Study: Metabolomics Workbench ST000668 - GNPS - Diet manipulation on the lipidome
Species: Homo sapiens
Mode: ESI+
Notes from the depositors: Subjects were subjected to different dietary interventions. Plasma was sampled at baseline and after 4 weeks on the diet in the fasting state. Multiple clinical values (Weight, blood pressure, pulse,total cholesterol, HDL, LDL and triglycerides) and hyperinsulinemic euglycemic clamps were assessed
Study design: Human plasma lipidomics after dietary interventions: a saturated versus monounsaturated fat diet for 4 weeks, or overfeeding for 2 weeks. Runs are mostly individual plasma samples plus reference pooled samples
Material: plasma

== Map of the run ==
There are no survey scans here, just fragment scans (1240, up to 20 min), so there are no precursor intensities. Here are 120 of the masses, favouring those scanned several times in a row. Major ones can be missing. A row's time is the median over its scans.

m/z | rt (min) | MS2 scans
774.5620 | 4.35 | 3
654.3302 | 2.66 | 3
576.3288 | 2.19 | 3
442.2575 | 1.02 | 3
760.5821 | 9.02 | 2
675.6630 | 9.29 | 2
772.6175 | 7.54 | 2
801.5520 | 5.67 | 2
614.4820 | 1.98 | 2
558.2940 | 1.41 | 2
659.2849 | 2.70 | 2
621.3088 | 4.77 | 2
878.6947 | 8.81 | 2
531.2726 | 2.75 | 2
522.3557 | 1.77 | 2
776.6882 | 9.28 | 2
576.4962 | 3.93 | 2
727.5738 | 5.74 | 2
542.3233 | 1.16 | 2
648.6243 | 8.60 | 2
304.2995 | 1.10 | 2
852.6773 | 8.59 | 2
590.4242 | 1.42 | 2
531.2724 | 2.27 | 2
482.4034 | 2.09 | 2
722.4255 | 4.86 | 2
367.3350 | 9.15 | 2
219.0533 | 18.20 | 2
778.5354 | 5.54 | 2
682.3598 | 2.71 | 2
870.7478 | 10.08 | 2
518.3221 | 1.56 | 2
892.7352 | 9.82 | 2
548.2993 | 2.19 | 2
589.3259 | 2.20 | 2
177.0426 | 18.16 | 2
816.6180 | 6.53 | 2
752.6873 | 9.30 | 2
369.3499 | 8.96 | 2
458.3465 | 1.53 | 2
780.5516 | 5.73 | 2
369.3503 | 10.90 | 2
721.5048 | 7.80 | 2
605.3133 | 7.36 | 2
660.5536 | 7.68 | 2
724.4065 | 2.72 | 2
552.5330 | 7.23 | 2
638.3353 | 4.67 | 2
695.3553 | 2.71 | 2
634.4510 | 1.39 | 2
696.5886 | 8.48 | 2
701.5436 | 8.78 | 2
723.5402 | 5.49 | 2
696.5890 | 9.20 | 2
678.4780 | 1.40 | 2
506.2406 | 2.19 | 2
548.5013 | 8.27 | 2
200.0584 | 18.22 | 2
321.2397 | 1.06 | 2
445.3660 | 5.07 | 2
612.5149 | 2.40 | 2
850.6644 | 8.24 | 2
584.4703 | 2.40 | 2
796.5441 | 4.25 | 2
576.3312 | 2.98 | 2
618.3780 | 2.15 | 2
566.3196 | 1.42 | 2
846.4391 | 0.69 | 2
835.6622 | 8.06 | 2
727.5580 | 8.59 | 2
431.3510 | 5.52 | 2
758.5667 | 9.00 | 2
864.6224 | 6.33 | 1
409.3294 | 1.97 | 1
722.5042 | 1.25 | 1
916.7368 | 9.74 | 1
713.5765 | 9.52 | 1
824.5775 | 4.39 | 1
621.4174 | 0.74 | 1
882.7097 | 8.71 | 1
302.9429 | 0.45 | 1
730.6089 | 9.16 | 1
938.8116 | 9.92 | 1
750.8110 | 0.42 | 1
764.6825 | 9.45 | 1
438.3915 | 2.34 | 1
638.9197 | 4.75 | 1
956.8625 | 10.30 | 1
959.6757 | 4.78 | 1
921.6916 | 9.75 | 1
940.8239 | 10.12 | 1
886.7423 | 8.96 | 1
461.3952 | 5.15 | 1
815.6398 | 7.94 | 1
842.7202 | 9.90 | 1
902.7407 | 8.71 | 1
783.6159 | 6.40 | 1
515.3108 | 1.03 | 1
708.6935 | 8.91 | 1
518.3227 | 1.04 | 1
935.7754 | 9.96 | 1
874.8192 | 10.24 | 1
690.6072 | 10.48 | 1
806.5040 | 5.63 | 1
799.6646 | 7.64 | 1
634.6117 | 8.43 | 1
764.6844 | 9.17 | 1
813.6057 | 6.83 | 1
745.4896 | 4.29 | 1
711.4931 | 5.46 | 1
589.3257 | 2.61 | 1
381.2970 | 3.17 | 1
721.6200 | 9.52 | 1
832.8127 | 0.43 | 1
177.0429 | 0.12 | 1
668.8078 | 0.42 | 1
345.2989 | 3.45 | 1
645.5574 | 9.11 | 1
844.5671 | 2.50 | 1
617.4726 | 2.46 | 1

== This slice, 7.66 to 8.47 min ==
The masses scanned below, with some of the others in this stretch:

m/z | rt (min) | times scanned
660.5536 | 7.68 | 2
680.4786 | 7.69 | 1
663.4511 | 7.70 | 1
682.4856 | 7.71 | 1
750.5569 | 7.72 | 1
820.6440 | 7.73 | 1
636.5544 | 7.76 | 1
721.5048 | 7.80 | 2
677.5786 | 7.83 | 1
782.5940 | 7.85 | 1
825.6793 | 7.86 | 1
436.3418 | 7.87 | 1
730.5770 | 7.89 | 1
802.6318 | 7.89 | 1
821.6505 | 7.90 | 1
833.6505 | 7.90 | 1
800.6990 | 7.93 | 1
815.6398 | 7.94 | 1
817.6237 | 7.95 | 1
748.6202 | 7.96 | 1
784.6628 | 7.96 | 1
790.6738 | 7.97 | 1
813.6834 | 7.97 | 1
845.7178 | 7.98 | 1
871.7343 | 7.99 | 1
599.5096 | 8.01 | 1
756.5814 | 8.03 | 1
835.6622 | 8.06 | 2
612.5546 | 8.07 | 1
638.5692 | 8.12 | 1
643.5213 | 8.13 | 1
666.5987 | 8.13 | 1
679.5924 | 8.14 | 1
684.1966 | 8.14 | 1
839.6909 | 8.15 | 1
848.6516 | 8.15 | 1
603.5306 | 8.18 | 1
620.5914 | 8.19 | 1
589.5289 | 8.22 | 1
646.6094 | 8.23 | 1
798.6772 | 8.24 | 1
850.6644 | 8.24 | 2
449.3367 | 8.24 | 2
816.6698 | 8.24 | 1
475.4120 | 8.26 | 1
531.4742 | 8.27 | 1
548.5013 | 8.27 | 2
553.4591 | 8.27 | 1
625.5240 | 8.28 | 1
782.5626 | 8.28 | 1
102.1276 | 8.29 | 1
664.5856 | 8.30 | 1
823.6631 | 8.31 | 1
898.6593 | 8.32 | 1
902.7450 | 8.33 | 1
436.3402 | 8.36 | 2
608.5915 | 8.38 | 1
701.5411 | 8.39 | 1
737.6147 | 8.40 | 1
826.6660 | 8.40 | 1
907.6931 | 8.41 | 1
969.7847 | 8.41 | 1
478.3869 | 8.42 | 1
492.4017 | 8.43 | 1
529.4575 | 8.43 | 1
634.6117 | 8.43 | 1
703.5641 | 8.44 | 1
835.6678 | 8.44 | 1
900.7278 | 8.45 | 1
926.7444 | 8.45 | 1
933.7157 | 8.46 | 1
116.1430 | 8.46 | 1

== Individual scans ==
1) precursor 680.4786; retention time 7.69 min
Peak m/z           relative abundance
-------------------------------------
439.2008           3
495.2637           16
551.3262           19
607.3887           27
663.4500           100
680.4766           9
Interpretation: Likely Tris(2,4-di-tert-butylphenyl)phosphate, CC(C)(C)c1ccc(OP(=O)(Oc2ccc(C(C)(C)C)cc2C(C)(C)C)Oc2ccc(C(C)(C)C)cc2C(C)(C)C)c(C(C)(C)C)c1 (C42H63O4P, [M+NH4]+). Confidence 0.73. Class: Organic phosphoric acids and derivatives.
Structure candidates for C42H63O4P [M+NH4]+, most likely first: Tris(2,4-di-tert-butylphenyl)phosphate, CC(C)(C)c1ccc(OP(=O)(Oc2ccc(C(C)(C)C)cc2C(C)(C)C)Oc2ccc(C(C)(C)C)cc2C(C)(C)C)c(C(C)(C)C)c1 (0.73); not listed (0.27)
Peaks: 680.4766 C42H67NO4P+ precursor; 663.4500 C42H64O4P+ (NH3 lost); 607.3887 C38H56O4P+ (C4H11N lost); 551.3262 C34H48O4P+; 495.2637 C30H40O4P+

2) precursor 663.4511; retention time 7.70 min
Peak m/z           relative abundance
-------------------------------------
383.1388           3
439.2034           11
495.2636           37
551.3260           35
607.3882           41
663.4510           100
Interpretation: Appears at about the same time as scan 1, and the two masses fit one molecule, C42H63O4P, as [M+NH4]+ there and [M+H]+ here. Level 2: Tris(2,4-di-tert-butylphenyl)phosphate | C42H63O4P | [M+H]+ | CC(C)(C)c1ccc(OP(=O)(Oc2ccc(C(C)(C)C)cc2C(C)(C)C)Oc2ccc(C(C)(C)C)cc2C(C)(C)C)c(C(C)(C)C)c1.
Peaks: 663.4510 C42H64O4P+ precursor; 607.3882 C38H56O4P+ (C4H8 lost); 551.3260 C34H48O4P+; 495.2636 C30H40O4P+; 439.2034 C26H32O4P+; 383.1388 C22H24O4P+

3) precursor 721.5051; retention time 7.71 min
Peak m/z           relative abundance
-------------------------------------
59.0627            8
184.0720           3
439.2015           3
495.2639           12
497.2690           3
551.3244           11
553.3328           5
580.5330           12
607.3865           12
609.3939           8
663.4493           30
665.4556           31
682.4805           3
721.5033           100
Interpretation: Best ion formula, uncertain: C44H70N2O4P+. Another ion of the same compound would help confirm this. Confidence 0.78.
Peaks: 721.5033 C44H70N2O4P+ precursor; 663.4493 C42H64O4P+ (C2H6N2 lost); 609.3939 C37H56NO4P+•; 607.3865 C38H56O4P+; 553.3328 C33H48NO4P+•; 551.3244 C34H48O4P+; 495.2639 C30H40O4P+; 439.2015 C26H32O4P+; 184.0720 C5H15NO4P+

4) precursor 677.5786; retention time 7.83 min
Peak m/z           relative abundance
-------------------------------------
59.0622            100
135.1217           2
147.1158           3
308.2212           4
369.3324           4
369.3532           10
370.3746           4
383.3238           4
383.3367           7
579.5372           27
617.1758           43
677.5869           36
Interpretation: The ion is C41H77N2O5+. Another ion of the same compound would help confirm this. Some main peaks are unassigned, so the spectrum may be mixed.

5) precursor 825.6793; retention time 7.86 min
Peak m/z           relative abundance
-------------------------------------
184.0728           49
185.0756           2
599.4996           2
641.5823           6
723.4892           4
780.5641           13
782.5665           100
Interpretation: Best ion formula, uncertain: C48H94N2O6P+.

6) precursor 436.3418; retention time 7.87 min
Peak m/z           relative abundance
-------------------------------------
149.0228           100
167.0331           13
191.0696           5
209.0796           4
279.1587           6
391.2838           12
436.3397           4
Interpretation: C26H46NO4+; most likely C26H42O4 as [M+NH4]+. No structure assigned. Confidence 0.81. Class: Benzene and substituted derivatives. A better scan would help confirm this.
Peaks: 436.3397 C26H46NO4+ precursor; 391.2838 C24H39O4+ (C2H7N lost); 279.1587 C16H23O4+; 209.0796 C11H13O4+; 191.0696 C11H11O3+; 167.0331 C8H7O4+; 149.0228 C8H5O3+

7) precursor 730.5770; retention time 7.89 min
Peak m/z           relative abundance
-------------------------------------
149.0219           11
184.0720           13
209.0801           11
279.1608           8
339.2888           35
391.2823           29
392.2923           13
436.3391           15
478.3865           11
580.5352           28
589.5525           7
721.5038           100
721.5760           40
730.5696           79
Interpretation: Best ion formula, uncertain: C41H81NO7P+. A better scan would help confirm this. Confidence 0.67.
Peaks: 730.5696 C41H81NO7P+ precursor; 589.5525 C39H73O3+; 478.3865 C29H52NO4+; 436.3391 C26H46NO4+; 391.2823 C24H39O4+; 339.2888 C21H39O3+; 209.0801 C11H13O4+; 184.0720 C5H15NO4P+; 149.0219 C8H5O3+

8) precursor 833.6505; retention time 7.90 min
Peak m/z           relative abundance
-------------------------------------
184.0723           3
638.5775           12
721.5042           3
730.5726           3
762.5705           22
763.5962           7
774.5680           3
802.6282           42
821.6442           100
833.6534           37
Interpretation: A weak lead: SM 42:3;O2, C47H91N2O6P, [M+Na]+. A better scan would help confirm this. Confidence 0.60.
Peaks: 833.6534 C47H91N2NaO6P+ precursor; 802.6282 C46H88N2NaO5P+•; 762.5705 C43H82NNaO6P+ (C4H9N lost)

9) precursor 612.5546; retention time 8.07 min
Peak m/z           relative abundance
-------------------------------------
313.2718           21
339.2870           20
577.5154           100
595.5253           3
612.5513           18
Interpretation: C37H74NO5+; most likely C37H70O5 as [M+NH4]+. No structure assigned. Confidence 0.90. Class: Glycerolipids.
Peaks: 612.5513 C37H74NO5+ precursor; 577.5154 C37H69O4+ (H2O + NH3 lost); 339.2870 C21H39O3+; 313.2718 C19H37O3+

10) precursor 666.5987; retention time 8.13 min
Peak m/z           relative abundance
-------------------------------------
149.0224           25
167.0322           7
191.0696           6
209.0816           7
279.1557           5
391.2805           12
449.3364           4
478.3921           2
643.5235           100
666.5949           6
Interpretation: Best ion formula, uncertain: C41H80NO5+. A better scan would help confirm this. Some main peaks are unassigned, so the spectrum may be mixed.

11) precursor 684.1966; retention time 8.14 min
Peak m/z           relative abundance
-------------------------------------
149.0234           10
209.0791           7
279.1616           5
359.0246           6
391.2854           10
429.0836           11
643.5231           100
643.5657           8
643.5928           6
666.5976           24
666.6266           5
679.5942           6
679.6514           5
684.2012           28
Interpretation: Likely siloxane background ion. A better scan would help confirm this. Confidence 0.90.

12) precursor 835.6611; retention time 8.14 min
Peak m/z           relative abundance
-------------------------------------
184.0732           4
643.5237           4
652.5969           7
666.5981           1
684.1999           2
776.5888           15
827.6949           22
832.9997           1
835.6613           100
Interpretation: The ion is C47H93N2NaO6P+. Confidence 0.97. Class: Sphingolipids.
Peaks: 835.6613 C47H93N2NaO6P+ precursor; 776.5888 C44H84NNaO6P+ (C3H9N lost)

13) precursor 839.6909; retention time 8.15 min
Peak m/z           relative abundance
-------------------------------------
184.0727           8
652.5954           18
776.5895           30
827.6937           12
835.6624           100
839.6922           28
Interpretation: Best ion formula, uncertain: C49H96N2O6P+. A better scan would help confirm this. Some main peaks are unassigned, so the spectrum may be mixed.

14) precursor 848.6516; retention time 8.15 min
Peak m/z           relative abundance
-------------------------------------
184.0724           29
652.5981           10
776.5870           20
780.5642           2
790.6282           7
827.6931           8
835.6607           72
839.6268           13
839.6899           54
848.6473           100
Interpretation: Best ion formula, uncertain: C50H91NO7P+. A better scan would help confirm this.

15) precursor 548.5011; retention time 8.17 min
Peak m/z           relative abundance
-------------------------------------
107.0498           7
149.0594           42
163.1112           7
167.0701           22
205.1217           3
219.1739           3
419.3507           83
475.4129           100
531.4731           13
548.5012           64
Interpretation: The ion is C35H66NO3+. Confidence 1.00. Class: Fatty Acyls.
Peaks: 548.5012 C35H66NO3+ precursor; 531.4731 C35H63O3+ (NH3 lost); 475.4129 C31H55O3+ (C4H11N lost); 419.3507 C27H47O3+; 167.0701 C9H11O3+; 163.1112 C11H15O+; 149.0594 C9H9O2+; 107.0498 C7H7O+

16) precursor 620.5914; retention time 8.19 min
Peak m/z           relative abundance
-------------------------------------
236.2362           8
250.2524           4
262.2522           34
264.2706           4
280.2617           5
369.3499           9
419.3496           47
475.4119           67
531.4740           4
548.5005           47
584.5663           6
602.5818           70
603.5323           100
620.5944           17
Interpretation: The ion is C40H78NO3+. Some main peaks are unassigned, so the spectrum may be mixed.

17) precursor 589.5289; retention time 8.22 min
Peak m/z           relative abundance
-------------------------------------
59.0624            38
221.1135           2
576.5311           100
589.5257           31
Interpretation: The ion is C37H69N2O3+. Another ion of the same compound would help confirm this. Some main peaks are unassigned, so the spectrum may be mixed.

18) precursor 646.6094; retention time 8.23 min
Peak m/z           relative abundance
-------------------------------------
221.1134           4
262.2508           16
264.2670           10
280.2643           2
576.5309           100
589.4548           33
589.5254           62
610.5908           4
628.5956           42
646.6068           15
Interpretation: A weak lead: Cer 42:3;O2, C42H79NO3, [M+H]+.

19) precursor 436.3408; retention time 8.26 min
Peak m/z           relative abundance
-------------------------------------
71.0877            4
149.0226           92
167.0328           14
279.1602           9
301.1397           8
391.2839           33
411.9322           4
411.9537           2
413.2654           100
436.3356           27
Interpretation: C26H46NO4+; most likely C26H42O4 as [M+NH4]+. No structure assigned. Confidence 0.87. Class: Benzene and substituted derivatives. A better scan would help confirm this.
Peaks: 436.3356 C26H46NO4+ precursor; 391.2839 C24H39O4+ (C2H7N lost); 279.1602 C16H23O4+; 167.0328 C8H7O4+; 149.0226 C8H5O3+

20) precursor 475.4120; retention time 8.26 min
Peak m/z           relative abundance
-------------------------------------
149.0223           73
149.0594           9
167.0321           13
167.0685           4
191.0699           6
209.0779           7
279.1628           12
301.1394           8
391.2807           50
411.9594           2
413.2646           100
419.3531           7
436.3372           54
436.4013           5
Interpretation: The ion is C31H55O3+. A better scan would help confirm this. Some main peaks are unassigned, so the spectrum may be mixed.

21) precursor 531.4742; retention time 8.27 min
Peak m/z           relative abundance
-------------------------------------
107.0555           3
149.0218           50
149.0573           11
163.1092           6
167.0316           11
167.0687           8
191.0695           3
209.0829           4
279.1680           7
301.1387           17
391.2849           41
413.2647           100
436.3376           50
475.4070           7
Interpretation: The ion is C35H63O3+. A better scan would help confirm this. Some main peaks are unassigned, so the spectrum may be mixed.

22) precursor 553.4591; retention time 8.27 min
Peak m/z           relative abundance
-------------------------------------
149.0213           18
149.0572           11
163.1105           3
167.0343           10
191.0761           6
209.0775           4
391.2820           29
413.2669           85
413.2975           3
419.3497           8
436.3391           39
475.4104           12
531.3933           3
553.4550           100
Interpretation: Best ion formula, uncertain: C35H62NaO3+. Another ion of the same compound would help confirm this. Some main peaks are unassigned, so the spectrum may be mixed.

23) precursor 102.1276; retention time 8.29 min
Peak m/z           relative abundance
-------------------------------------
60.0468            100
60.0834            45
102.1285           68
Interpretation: Best ion formula, uncertain: C6H16N+. Some main peaks are unassigned, so the spectrum may be mixed.

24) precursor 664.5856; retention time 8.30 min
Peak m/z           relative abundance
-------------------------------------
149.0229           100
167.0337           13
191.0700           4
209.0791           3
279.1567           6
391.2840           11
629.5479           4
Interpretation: Best ion formula, uncertain: C41H78NO5+.
Peaks: 629.5479 C41H73O4+ (H2O + NH3 lost); 279.1567 C16H23O4+; 191.0700 C11H11O3+; 167.0337 C8H7O4+; 149.0229 C8H5O3+

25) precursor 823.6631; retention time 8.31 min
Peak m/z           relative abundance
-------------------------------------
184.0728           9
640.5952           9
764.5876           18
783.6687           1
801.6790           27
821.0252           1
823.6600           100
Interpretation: Best ion formula, uncertain: C46H93N2NaO6P+. Confidence 0.86.
Peaks: 823.6600 C46H93N2NaO6P+ precursor; 764.5876 C43H84NNaO6P+ (C3H9N lost)

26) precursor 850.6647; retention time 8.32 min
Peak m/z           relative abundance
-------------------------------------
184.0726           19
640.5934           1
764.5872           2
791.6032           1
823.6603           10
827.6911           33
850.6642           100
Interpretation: ether phosphatidylcholine; PC O-42:5; C50H92NO7P; [M+H]+.
Peaks: 850.6642 C50H93NO7P+ precursor; 823.6603 C49H92O7P+ (HCN lost); 764.5872 C45H83NO6P+ (C5H10O lost); 184.0726 C5H15NO4P+

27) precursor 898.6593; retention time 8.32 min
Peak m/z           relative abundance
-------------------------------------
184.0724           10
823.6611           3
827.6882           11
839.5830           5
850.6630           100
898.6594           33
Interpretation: Best ion formula, uncertain: C52H94NNaO7P+. Another ion of the same compound would help confirm this.

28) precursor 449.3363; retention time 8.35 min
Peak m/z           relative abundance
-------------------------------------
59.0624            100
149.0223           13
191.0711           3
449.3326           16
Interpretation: Best ion formula, uncertain: C31H45O2+. Possibly formed in the source. Some main peaks are unassigned, so the spectrum may be mixed.

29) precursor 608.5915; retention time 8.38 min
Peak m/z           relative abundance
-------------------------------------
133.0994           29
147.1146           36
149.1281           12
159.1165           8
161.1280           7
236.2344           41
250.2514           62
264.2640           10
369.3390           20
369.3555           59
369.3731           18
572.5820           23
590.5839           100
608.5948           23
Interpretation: Best ion formula, uncertain: C39H78NO3+. A better scan would help confirm this.

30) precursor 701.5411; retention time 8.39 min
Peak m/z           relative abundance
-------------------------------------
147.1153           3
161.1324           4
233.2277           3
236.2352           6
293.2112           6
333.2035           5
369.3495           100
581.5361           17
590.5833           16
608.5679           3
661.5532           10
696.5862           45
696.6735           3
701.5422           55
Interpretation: A weak lead: CE 18:3;O2, C45H74O4, [M+Na]+. Another ion of the same compound would help confirm this. Confidence 0.62.
Peaks: 701.5422 C45H74NaO4+ precursor; 293.2112 C18H29O3+; 161.1324 C12H17+

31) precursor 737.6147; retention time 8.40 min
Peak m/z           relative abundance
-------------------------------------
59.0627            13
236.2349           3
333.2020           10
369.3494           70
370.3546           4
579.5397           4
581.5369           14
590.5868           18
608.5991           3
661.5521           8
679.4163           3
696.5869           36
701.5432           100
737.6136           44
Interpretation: Best ion formula, uncertain: C47H81N2O4+. Another ion of the same compound would help confirm this. Confidence 0.65.
Peaks: 737.6136 C47H81N2O4+ precursor; 696.5869 C45H78NO4+ (C2H3N lost); 661.5521 C45H73O3+ (C2H8N2O lost); 590.5868 C39H76NO2+; 581.5369 C39H69N2O+; 369.3494 C27H45+

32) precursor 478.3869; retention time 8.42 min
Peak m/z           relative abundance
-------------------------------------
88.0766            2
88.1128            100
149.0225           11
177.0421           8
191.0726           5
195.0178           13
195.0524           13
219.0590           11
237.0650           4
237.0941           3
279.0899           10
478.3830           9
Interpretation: The ion is C29H52NO4+. A better scan would help confirm this. Confidence 0.95.
Peaks: 478.3830 C29H52NO4+ precursor; 149.0225 C8H5O3+; 88.1128 C5H14N+

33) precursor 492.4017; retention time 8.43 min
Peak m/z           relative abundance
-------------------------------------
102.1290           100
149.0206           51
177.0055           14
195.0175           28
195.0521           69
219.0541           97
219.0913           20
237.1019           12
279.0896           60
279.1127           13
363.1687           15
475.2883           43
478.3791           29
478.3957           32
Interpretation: The ion is C30H54NO4+. A better scan would help confirm this. Some main peaks are unassigned, so the spectrum may be mixed.

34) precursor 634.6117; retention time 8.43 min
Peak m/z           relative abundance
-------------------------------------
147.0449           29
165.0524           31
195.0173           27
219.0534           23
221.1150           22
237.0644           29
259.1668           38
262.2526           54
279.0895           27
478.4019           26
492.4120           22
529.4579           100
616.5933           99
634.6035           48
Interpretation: The ion is C41H80NO3+. A better scan would help confirm this. Some main peaks are unassigned, so the spectrum may be mixed.

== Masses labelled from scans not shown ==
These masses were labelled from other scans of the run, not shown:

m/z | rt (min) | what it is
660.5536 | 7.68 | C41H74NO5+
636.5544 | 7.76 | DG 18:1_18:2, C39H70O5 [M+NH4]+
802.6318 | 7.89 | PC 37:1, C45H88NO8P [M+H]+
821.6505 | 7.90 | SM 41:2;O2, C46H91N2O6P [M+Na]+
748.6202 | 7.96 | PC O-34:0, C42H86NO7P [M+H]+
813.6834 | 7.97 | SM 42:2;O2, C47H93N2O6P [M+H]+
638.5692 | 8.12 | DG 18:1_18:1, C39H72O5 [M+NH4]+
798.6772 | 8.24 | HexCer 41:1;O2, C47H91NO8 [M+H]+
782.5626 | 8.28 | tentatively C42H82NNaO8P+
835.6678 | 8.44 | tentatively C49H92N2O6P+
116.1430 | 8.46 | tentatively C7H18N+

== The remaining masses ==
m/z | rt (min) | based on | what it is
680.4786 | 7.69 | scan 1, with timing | probably [M+NH4]+ of the molecule that gives 663.4511 (putatively Tris(2,4-di-tert-butylphenyl)phosphate), usually a lab contaminant
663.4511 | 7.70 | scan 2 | putatively Tris(2,4-di-tert-butylphenyl)phosphate, C42H63O4P [M+H]+, usually a lab contaminant
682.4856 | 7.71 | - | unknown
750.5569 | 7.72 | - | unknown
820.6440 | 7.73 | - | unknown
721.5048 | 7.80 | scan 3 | tentatively C44H70N2O4P+
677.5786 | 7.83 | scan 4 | probably C41H77N2O5+ (the spectrum may be mixed)
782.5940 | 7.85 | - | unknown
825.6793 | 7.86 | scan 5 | tentatively C48H94N2O6P+
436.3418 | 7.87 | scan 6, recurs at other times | probably C26H42O4 [M+NH4]+ (perhaps background, or a peak's tail)
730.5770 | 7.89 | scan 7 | tentatively C41H81NO7P+
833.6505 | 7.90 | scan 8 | tentatively SM 42:3;O2, C47H91N2O6P [M+Na]+
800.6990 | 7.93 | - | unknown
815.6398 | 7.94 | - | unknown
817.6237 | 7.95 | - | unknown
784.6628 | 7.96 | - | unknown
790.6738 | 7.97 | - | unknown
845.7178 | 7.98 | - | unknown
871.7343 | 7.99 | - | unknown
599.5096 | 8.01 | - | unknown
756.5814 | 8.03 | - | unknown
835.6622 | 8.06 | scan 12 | C47H93N2NaO6P+
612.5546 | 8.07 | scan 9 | probably C37H70O5 [M+NH4]+
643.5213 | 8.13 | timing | probably [M+Na]+ of the molecule that gives 638.5692 (DG 18:1_18:1)
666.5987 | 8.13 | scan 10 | tentatively C41H80NO5+ (the spectrum may be mixed)
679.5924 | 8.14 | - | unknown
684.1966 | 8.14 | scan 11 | probably a siloxane background ion
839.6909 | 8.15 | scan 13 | tentatively C49H96N2O6P+ (the spectrum may be mixed)
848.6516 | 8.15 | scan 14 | tentatively C50H91NO7P+
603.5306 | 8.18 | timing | probably [M+H-H2O]+ of the molecule that gives 638.5692 (DG 18:1_18:1)
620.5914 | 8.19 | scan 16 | probably C40H78NO3+ (the spectrum may be mixed)
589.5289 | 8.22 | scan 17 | probably C37H69N2O3+ (the spectrum may be mixed)
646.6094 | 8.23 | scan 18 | tentatively Cer 42:3;O2, C42H79NO3 [M+H]+
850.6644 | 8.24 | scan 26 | PC O-42:5, C50H92NO7P [M+H]+
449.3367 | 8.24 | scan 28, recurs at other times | tentatively C31H45O2+ (the spectrum may be mixed) (perhaps background, or a peak's tail)
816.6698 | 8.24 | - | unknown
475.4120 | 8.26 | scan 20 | probably C31H55O3+ (the spectrum may be mixed)
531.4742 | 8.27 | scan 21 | probably C35H63O3+ (the spectrum may be mixed)
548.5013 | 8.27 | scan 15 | C35H66NO3+
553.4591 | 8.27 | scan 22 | tentatively C35H62NaO3+ (the spectrum may be mixed)
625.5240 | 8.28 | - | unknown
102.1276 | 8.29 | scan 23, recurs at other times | tentatively C6H16N+ (the spectrum may be mixed) (perhaps background, or a peak's tail)
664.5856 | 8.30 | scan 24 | tentatively C41H78NO5+
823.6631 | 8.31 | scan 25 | tentatively C46H93N2NaO6P+
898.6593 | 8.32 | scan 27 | tentatively C52H94NNaO7P+
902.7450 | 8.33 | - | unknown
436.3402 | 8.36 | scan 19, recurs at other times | probably C26H42O4 [M+NH4]+ (perhaps background, or a peak's tail)
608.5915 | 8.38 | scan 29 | tentatively C39H78NO3+
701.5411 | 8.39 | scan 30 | tentatively CE 18:3;O2, C45H74O4 [M+Na]+
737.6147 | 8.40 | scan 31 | tentatively C47H81N2O4+
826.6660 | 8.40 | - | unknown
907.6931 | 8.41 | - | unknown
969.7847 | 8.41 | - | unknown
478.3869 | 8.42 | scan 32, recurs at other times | probably C29H52NO4+ (perhaps background, or a peak's tail)
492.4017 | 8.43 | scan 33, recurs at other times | probably C30H54NO4+ (the spectrum may be mixed) (perhaps background, or a peak's tail)
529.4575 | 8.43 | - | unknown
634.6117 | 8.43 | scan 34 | probably C41H80NO3+ (the spectrum may be mixed)
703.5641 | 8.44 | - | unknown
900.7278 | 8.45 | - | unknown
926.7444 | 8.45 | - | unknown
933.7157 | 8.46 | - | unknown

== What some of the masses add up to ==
- At 7.70 min, 2 masses probably come from one molecule, putatively Tris(2,4-di-tert-butylphenyl)phosphate (C42H63O4P), usually a lab contaminant: 663.4511 [M+H]+ and 680.4786 [M+NH4]+.
- At 8.12 min, 3 masses probably come from one molecule, DG 18:1_18:1 (C39H72O5): 638.5692 [M+NH4]+, 643.5213 [M+Na]+ and 603.5306 [M+H-H2O]+.